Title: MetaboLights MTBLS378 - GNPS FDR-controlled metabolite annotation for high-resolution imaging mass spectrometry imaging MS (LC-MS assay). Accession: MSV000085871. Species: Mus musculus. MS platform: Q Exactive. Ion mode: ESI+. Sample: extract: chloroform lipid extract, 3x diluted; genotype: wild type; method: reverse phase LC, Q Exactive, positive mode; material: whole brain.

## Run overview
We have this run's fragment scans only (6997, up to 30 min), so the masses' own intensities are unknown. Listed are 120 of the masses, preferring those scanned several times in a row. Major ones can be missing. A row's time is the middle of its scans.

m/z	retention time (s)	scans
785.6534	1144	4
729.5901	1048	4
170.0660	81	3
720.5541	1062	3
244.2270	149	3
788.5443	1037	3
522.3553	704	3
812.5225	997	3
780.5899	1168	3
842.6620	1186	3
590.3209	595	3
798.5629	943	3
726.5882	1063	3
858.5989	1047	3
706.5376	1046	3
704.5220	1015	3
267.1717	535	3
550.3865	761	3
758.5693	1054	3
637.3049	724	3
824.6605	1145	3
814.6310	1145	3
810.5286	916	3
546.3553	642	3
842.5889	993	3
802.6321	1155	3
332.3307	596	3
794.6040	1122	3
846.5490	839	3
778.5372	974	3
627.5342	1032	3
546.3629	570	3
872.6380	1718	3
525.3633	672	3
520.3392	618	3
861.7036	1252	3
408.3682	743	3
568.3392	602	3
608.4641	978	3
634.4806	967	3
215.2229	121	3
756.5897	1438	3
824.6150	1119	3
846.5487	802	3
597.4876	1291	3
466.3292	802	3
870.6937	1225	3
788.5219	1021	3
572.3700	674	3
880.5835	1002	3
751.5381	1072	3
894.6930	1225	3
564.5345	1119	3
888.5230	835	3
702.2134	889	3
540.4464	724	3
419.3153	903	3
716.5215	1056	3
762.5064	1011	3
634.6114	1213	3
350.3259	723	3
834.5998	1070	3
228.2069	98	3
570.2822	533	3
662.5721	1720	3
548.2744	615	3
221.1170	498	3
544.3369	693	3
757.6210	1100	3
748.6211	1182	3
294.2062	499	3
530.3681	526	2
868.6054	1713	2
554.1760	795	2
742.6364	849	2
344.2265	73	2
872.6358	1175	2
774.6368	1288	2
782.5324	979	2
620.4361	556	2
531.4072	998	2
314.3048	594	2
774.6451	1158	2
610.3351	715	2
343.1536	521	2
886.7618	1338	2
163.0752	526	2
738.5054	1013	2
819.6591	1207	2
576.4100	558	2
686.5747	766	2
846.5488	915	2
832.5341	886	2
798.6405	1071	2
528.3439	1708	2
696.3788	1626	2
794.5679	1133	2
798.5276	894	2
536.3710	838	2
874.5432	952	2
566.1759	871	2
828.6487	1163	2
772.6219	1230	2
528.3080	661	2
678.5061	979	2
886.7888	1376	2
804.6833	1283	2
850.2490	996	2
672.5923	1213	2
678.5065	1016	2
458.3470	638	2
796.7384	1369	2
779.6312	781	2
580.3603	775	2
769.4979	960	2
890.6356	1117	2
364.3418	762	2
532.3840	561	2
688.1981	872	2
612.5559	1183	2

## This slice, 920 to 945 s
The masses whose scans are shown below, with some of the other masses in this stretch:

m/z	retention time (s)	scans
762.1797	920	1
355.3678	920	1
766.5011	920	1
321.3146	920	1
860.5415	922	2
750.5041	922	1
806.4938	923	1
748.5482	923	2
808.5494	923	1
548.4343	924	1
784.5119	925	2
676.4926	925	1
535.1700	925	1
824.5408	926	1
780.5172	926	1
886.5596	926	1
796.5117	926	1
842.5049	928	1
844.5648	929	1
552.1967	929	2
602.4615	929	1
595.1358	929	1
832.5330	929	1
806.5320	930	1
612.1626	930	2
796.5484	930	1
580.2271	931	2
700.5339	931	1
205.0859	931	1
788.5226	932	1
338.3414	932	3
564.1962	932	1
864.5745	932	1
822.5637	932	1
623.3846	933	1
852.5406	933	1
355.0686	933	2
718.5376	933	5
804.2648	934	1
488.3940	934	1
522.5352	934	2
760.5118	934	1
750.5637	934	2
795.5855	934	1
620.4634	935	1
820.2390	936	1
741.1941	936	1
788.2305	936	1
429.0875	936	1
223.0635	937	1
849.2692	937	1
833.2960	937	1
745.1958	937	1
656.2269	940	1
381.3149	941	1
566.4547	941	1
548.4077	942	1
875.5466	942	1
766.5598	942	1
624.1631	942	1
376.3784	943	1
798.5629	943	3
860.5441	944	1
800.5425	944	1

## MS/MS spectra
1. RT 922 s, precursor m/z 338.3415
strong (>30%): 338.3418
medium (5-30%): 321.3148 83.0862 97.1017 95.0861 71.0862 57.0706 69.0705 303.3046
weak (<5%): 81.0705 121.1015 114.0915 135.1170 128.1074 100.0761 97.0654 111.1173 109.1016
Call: FA 22:1 amide, C22H43NO, [M+H]+ (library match). Double-bond position and branching are not determined.
Fragment ions: 338.3418 C22H44NO+ precursor; 303.3046 C22H39+ (loss of H2O + NH3); 135.1170 C10H15+; 121.1015 C9H13+; 114.0915 C6H12NO+; 111.1173 C8H15+; 109.1016 C8H13+; 100.0761 C5H10NO+; 97.1017 C7H13+; 95.0861 C7H11+; 83.0862 C6H11+; 81.0705 C6H9+; 71.0862 C5H11+; 69.0705 C5H9+; 57.0706 C4H9+

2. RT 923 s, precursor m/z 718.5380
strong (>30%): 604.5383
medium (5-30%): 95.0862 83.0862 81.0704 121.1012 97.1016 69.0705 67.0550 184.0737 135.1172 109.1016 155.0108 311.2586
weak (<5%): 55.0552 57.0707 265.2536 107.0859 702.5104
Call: The ion is C39H77NO8P+.

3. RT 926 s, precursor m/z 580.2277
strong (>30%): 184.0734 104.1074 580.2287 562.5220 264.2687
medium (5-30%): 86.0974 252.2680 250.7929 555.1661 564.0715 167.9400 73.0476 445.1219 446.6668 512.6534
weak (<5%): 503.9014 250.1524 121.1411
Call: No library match. Formula: undetermined. Low-mass fragments fit 104.1074 C5H14NO+, 86.0974 C5H12N+. Commonly read as 104.1074 (choline), though other structures fit.

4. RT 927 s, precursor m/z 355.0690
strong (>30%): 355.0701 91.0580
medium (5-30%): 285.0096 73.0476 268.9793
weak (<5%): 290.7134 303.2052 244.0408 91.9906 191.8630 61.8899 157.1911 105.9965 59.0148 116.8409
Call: Likely siloxane background ion. (p = 0.95)

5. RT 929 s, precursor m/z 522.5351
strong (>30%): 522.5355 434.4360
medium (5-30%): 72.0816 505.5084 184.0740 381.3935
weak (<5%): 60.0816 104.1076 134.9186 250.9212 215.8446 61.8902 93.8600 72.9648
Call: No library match. Formula candidates: C33H68N3O+ 0.77. Top candidate: [M+H]+ of C33H67N3O. If C33H68N3O+: peaks explained: 434.4360 C29H56NO+, 104.1076 C5H14NO+, 72.0816 C4H10N+, 60.0816 C3H10N+.

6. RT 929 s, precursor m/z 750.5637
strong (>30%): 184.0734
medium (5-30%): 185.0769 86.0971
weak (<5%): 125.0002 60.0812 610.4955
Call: The ion is C40H81NO9P+. (p = 1.00). Likely class: Glycerophospholipids.
Fragment ions: 125.0002 C2H6O4P+; 86.0971 C5H12N+

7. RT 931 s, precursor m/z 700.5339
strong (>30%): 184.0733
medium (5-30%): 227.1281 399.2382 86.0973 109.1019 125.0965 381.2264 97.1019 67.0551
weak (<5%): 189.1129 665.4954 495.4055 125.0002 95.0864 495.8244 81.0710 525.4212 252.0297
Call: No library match. Formula candidates: C37H75NNaO9+ 0.13. Low-mass fragments fit 125.0965 C8H13O+, 109.1019 C8H13+, 97.1019 C7H13+, 86.0973 C5H12N+, 67.0551 C5H7+.

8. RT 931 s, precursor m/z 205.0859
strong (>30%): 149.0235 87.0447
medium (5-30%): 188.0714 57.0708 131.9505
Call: [M+H-H2O]+ of C12H14O4; probably Monobutyl phthalate, CCCCOC(=O)c1ccccc1C(=O)O or a near isomer. (p = 0.80).
Fragment ions: 149.0235 C8H5O3+ (loss of C4H8); 87.0447 C4H7O2+; 57.0708 C4H9+
Possible structures for C12H14O4 [M+H-H2O]+ (probability): Monobutyl phthalate, CCCCOC(=O)c1ccccc1C(=O)O 37%; something else 63%

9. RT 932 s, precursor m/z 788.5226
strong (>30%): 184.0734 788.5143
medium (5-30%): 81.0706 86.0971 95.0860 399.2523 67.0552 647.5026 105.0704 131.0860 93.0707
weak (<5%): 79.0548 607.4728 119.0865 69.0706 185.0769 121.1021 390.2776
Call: Tentative composition C45H75NO8P+. Another ion of the same compound would help confirm this. (p = 0.80).
Fragment ions: 399.2523 C18H40O7P+; 131.0860 C10H11+; 119.0865 C9H11+; 105.0704 C8H9+; 95.0860 C7H11+; 93.0707 C7H9+; 86.0971 C5H12N+; 81.0706 C6H9+; 79.0548 C6H7+; 69.0706 C5H9+; 67.0552 C5H7+

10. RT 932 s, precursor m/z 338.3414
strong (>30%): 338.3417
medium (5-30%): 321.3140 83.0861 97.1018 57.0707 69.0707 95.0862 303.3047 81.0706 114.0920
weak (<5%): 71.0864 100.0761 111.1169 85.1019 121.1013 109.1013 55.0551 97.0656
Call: C22H43NO, seen as [M+H]+: FA 22:1 amide. Double-bond position and branching are not determined. Class: fatty acid amide.
Fragment ions: 338.3417 C22H44NO+ precursor; 303.3047 C22H39+ (loss of H2O + NH3); 121.1013 C9H13+; 114.0920 C6H12NO+; 111.1169 C8H15+; 109.1013 C8H13+; 100.0761 C5H10NO+; 97.1018 C7H13+; 95.0862 C7H11+; 83.0861 C6H11+; 81.0706 C6H9+; 71.0864 C5H11+; 69.0707 C5H9+; 57.0707 C4H9+; 55.0551 C4H7+

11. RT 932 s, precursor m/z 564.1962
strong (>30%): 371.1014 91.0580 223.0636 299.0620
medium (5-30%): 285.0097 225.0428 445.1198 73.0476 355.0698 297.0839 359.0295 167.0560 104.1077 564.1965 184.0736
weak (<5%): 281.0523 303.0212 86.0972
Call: Likely siloxane background ion. (p = 0.95)

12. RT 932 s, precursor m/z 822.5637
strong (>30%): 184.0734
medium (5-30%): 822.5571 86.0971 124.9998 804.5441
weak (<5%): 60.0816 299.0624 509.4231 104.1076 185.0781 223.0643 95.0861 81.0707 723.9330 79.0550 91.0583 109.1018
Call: Ion C46H81NO9P+, likely [M+H]+ of C46H80NO9P; structure open. (p = 0.90). Likely class: Glycerophospholipids.
Fragment ions: 124.9998 C2H6O4P+; 86.0971 C5H12N+; 60.0816 C3H10N+

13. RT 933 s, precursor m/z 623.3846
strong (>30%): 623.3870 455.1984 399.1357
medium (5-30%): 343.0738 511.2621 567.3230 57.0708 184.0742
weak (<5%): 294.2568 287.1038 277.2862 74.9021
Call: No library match. Formula candidates: C40H51N2O4+ 0.26. Losses from the precursor: C4H8 to 567.3230. Low-mass fragments fit 57.0708 C4H9+.

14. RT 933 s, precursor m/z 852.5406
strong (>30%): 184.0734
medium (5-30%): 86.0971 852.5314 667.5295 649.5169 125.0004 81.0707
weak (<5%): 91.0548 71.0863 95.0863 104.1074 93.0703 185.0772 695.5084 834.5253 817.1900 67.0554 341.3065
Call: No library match. Formula: undetermined. Low-mass fragments fit 86.0971 C5H12N+, 81.0707 C6H9+.

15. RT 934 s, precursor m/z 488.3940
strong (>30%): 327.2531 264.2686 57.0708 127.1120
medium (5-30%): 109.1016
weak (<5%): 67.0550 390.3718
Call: The ion is C27H54NO6+. (p = 1.00). Likely class: Glycerolipids.
Fragment ions: 327.2531 C19H35O4+; 264.2686 C18H34N+; 127.1120 C8H15O+; 109.1016 C8H13+; 57.0708 C4H9+

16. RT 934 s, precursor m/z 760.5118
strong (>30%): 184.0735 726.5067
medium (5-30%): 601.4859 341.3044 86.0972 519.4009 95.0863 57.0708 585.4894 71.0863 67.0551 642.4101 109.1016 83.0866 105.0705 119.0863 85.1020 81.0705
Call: Ion C40H75NO10P+, likely [M+H]+ of C40H74NO10P; structure open. (p = 0.82).
Fragment ions: 601.4859 C38H65O5+; 585.4894 C38H65O4+; 119.0863 C9H11+; 109.1016 C8H13+; 105.0705 C8H9+; 95.0863 C7H11+; 86.0972 C5H12N+; 85.1020 C6H13+; 83.0866 C6H11+; 81.0705 C6H9+; 71.0863 C5H11+; 67.0551 C5H7+; 57.0708 C4H9+

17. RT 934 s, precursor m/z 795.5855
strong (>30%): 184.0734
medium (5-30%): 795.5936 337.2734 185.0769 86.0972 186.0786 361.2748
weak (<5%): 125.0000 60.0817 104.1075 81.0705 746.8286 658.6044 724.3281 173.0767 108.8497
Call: Probably PC 33:1;O2, C41H80NO10P, as [M+NH4]+. (p = 0.75).
Fragment ions: 795.5936 C41H84N2O10P+ precursor; 361.2748 C23H37O3+; 86.0972 C5H12N+

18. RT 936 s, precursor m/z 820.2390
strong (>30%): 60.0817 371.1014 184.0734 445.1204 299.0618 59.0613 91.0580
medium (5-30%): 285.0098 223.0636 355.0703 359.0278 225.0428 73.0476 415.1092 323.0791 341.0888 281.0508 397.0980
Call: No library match. Formula: undetermined. Low-mass fragments fit 60.0817 C3H10N+, 59.0613 C2H7N2+.

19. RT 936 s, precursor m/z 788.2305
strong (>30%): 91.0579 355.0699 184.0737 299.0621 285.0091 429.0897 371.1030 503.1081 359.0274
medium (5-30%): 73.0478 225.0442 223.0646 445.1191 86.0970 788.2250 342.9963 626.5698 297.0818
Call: Likely siloxane background ion. (p = 0.95)

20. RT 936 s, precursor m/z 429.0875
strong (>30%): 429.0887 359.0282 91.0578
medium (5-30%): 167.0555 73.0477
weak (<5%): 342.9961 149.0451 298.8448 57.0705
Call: Likely siloxane background ion. (p = 0.95)

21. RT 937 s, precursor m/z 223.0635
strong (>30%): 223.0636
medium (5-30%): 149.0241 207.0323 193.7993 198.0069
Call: Likely calcium adduct ion: CaC10H15O3+. This scan alone may not settle the call. (p = 0.78)

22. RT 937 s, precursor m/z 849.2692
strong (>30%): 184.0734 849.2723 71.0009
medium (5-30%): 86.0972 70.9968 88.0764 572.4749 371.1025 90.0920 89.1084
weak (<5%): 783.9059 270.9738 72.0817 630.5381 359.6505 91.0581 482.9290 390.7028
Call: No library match. Formula: undetermined. Low-mass fragments fit 90.0920 C4H12NO+, 88.0764 C4H10NO+, 86.0972 C5H12N+.

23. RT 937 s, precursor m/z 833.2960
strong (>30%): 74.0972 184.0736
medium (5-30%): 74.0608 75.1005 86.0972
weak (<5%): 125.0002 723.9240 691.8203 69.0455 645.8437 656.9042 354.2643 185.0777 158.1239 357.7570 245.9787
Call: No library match. Formula: undetermined. Low-mass fragments fit 86.0972 C5H12N+, 74.0972 C4H12N+, 74.0608 C3H8NO+.

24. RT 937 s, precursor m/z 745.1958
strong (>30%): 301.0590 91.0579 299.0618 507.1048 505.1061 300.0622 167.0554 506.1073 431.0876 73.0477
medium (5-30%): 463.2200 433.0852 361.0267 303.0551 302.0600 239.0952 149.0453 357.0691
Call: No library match. Formula: undetermined. Low-mass fragments fit 149.0453 C5H9O5+.

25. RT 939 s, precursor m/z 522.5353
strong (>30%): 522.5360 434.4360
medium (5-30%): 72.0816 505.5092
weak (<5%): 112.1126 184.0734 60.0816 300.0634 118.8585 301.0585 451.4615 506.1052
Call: Formula only (level 4): C33H67N3O, [M+H]+.
Fragment ions: 522.5360 C33H68N3O+ precursor; 505.5092 C33H65N2O+ (loss of NH3); 434.4360 C29H56NO+ (loss of C4H12N2); 72.0816 C4H10N+

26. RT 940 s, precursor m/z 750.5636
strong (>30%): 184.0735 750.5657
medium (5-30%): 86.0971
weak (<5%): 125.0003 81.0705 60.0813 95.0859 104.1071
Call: The ion is C40H81NO9P+. (p = 1.00). Likely class: Glycerophospholipids.
Fragment ions: 750.5657 C40H81NO9P+ precursor; 125.0003 C2H6O4P+; 86.0971 C5H12N+

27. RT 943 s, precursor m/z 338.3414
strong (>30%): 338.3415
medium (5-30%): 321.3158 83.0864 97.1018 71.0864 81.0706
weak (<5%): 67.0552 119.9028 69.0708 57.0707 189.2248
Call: The ion is C22H44NO+. (p = 1.00).
Fragment ions: 338.3415 C22H44NO+ precursor; 321.3158 C22H41O+ (loss of NH3); 97.1018 C7H13+; 83.0864 C6H11+; 81.0706 C6H9+; 71.0864 C5H11+; 69.0708 C5H9+; 67.0552 C5H7+; 57.0707 C4H9+

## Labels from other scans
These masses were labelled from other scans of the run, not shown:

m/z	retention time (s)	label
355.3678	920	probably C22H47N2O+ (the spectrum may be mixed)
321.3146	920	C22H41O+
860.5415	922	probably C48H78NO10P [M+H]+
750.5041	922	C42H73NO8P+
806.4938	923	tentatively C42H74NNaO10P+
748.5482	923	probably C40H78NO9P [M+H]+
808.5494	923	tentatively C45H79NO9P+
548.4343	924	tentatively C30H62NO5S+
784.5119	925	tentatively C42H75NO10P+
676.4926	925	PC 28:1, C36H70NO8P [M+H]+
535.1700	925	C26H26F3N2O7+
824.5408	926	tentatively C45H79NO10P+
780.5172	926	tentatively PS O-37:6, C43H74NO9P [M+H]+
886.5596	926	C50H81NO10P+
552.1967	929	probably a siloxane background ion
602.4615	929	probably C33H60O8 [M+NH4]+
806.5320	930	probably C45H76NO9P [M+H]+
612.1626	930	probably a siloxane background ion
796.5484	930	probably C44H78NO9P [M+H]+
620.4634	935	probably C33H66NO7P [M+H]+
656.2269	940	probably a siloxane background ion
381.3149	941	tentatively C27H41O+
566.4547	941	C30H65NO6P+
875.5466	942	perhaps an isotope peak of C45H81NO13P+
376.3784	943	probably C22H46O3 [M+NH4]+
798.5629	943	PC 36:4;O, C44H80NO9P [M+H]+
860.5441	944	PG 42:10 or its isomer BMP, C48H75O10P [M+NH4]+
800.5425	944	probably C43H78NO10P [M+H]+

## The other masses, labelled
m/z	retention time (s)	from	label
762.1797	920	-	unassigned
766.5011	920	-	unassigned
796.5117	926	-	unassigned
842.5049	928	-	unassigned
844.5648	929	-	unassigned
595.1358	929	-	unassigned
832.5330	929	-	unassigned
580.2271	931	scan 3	unassigned
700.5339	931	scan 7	unassigned
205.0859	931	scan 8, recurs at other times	likely Monobutyl phthalate or an isomer, C12H14O4 [M+H-H2O]+, usually a lab contaminant (perhaps background, or a peak's tail)
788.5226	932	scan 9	tentatively C45H75NO8P+
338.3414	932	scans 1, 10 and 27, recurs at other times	putatively FA 22:1 amide, C22H43NO [M+H]+, usually a lab contaminant (perhaps background, or a peak's tail)
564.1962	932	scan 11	probably a siloxane background ion
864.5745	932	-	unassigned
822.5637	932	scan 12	probably C46H80NO9P [M+H]+
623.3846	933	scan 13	unassigned
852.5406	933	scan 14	unassigned
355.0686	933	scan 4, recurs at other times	probably a siloxane background ion (perhaps background, or a peak's tail)
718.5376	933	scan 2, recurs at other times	probably C39H77NO8P+ (perhaps background, or a peak's tail)
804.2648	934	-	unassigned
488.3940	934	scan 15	C27H54NO6+
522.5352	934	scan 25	probably C33H67N3O [M+H]+
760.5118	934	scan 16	probably C40H74NO10P [M+H]+
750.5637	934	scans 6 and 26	C40H81NO9P+
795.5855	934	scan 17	likely PC 33:1;O2, C41H80NO10P [M+NH4]+
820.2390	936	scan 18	unassigned
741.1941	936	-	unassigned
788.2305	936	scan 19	probably a siloxane background ion
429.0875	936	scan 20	probably a siloxane background ion
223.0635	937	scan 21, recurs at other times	probably a calcium adduct ion (perhaps background, or a peak's tail)
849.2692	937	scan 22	unassigned
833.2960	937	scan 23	unassigned
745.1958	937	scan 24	unassigned
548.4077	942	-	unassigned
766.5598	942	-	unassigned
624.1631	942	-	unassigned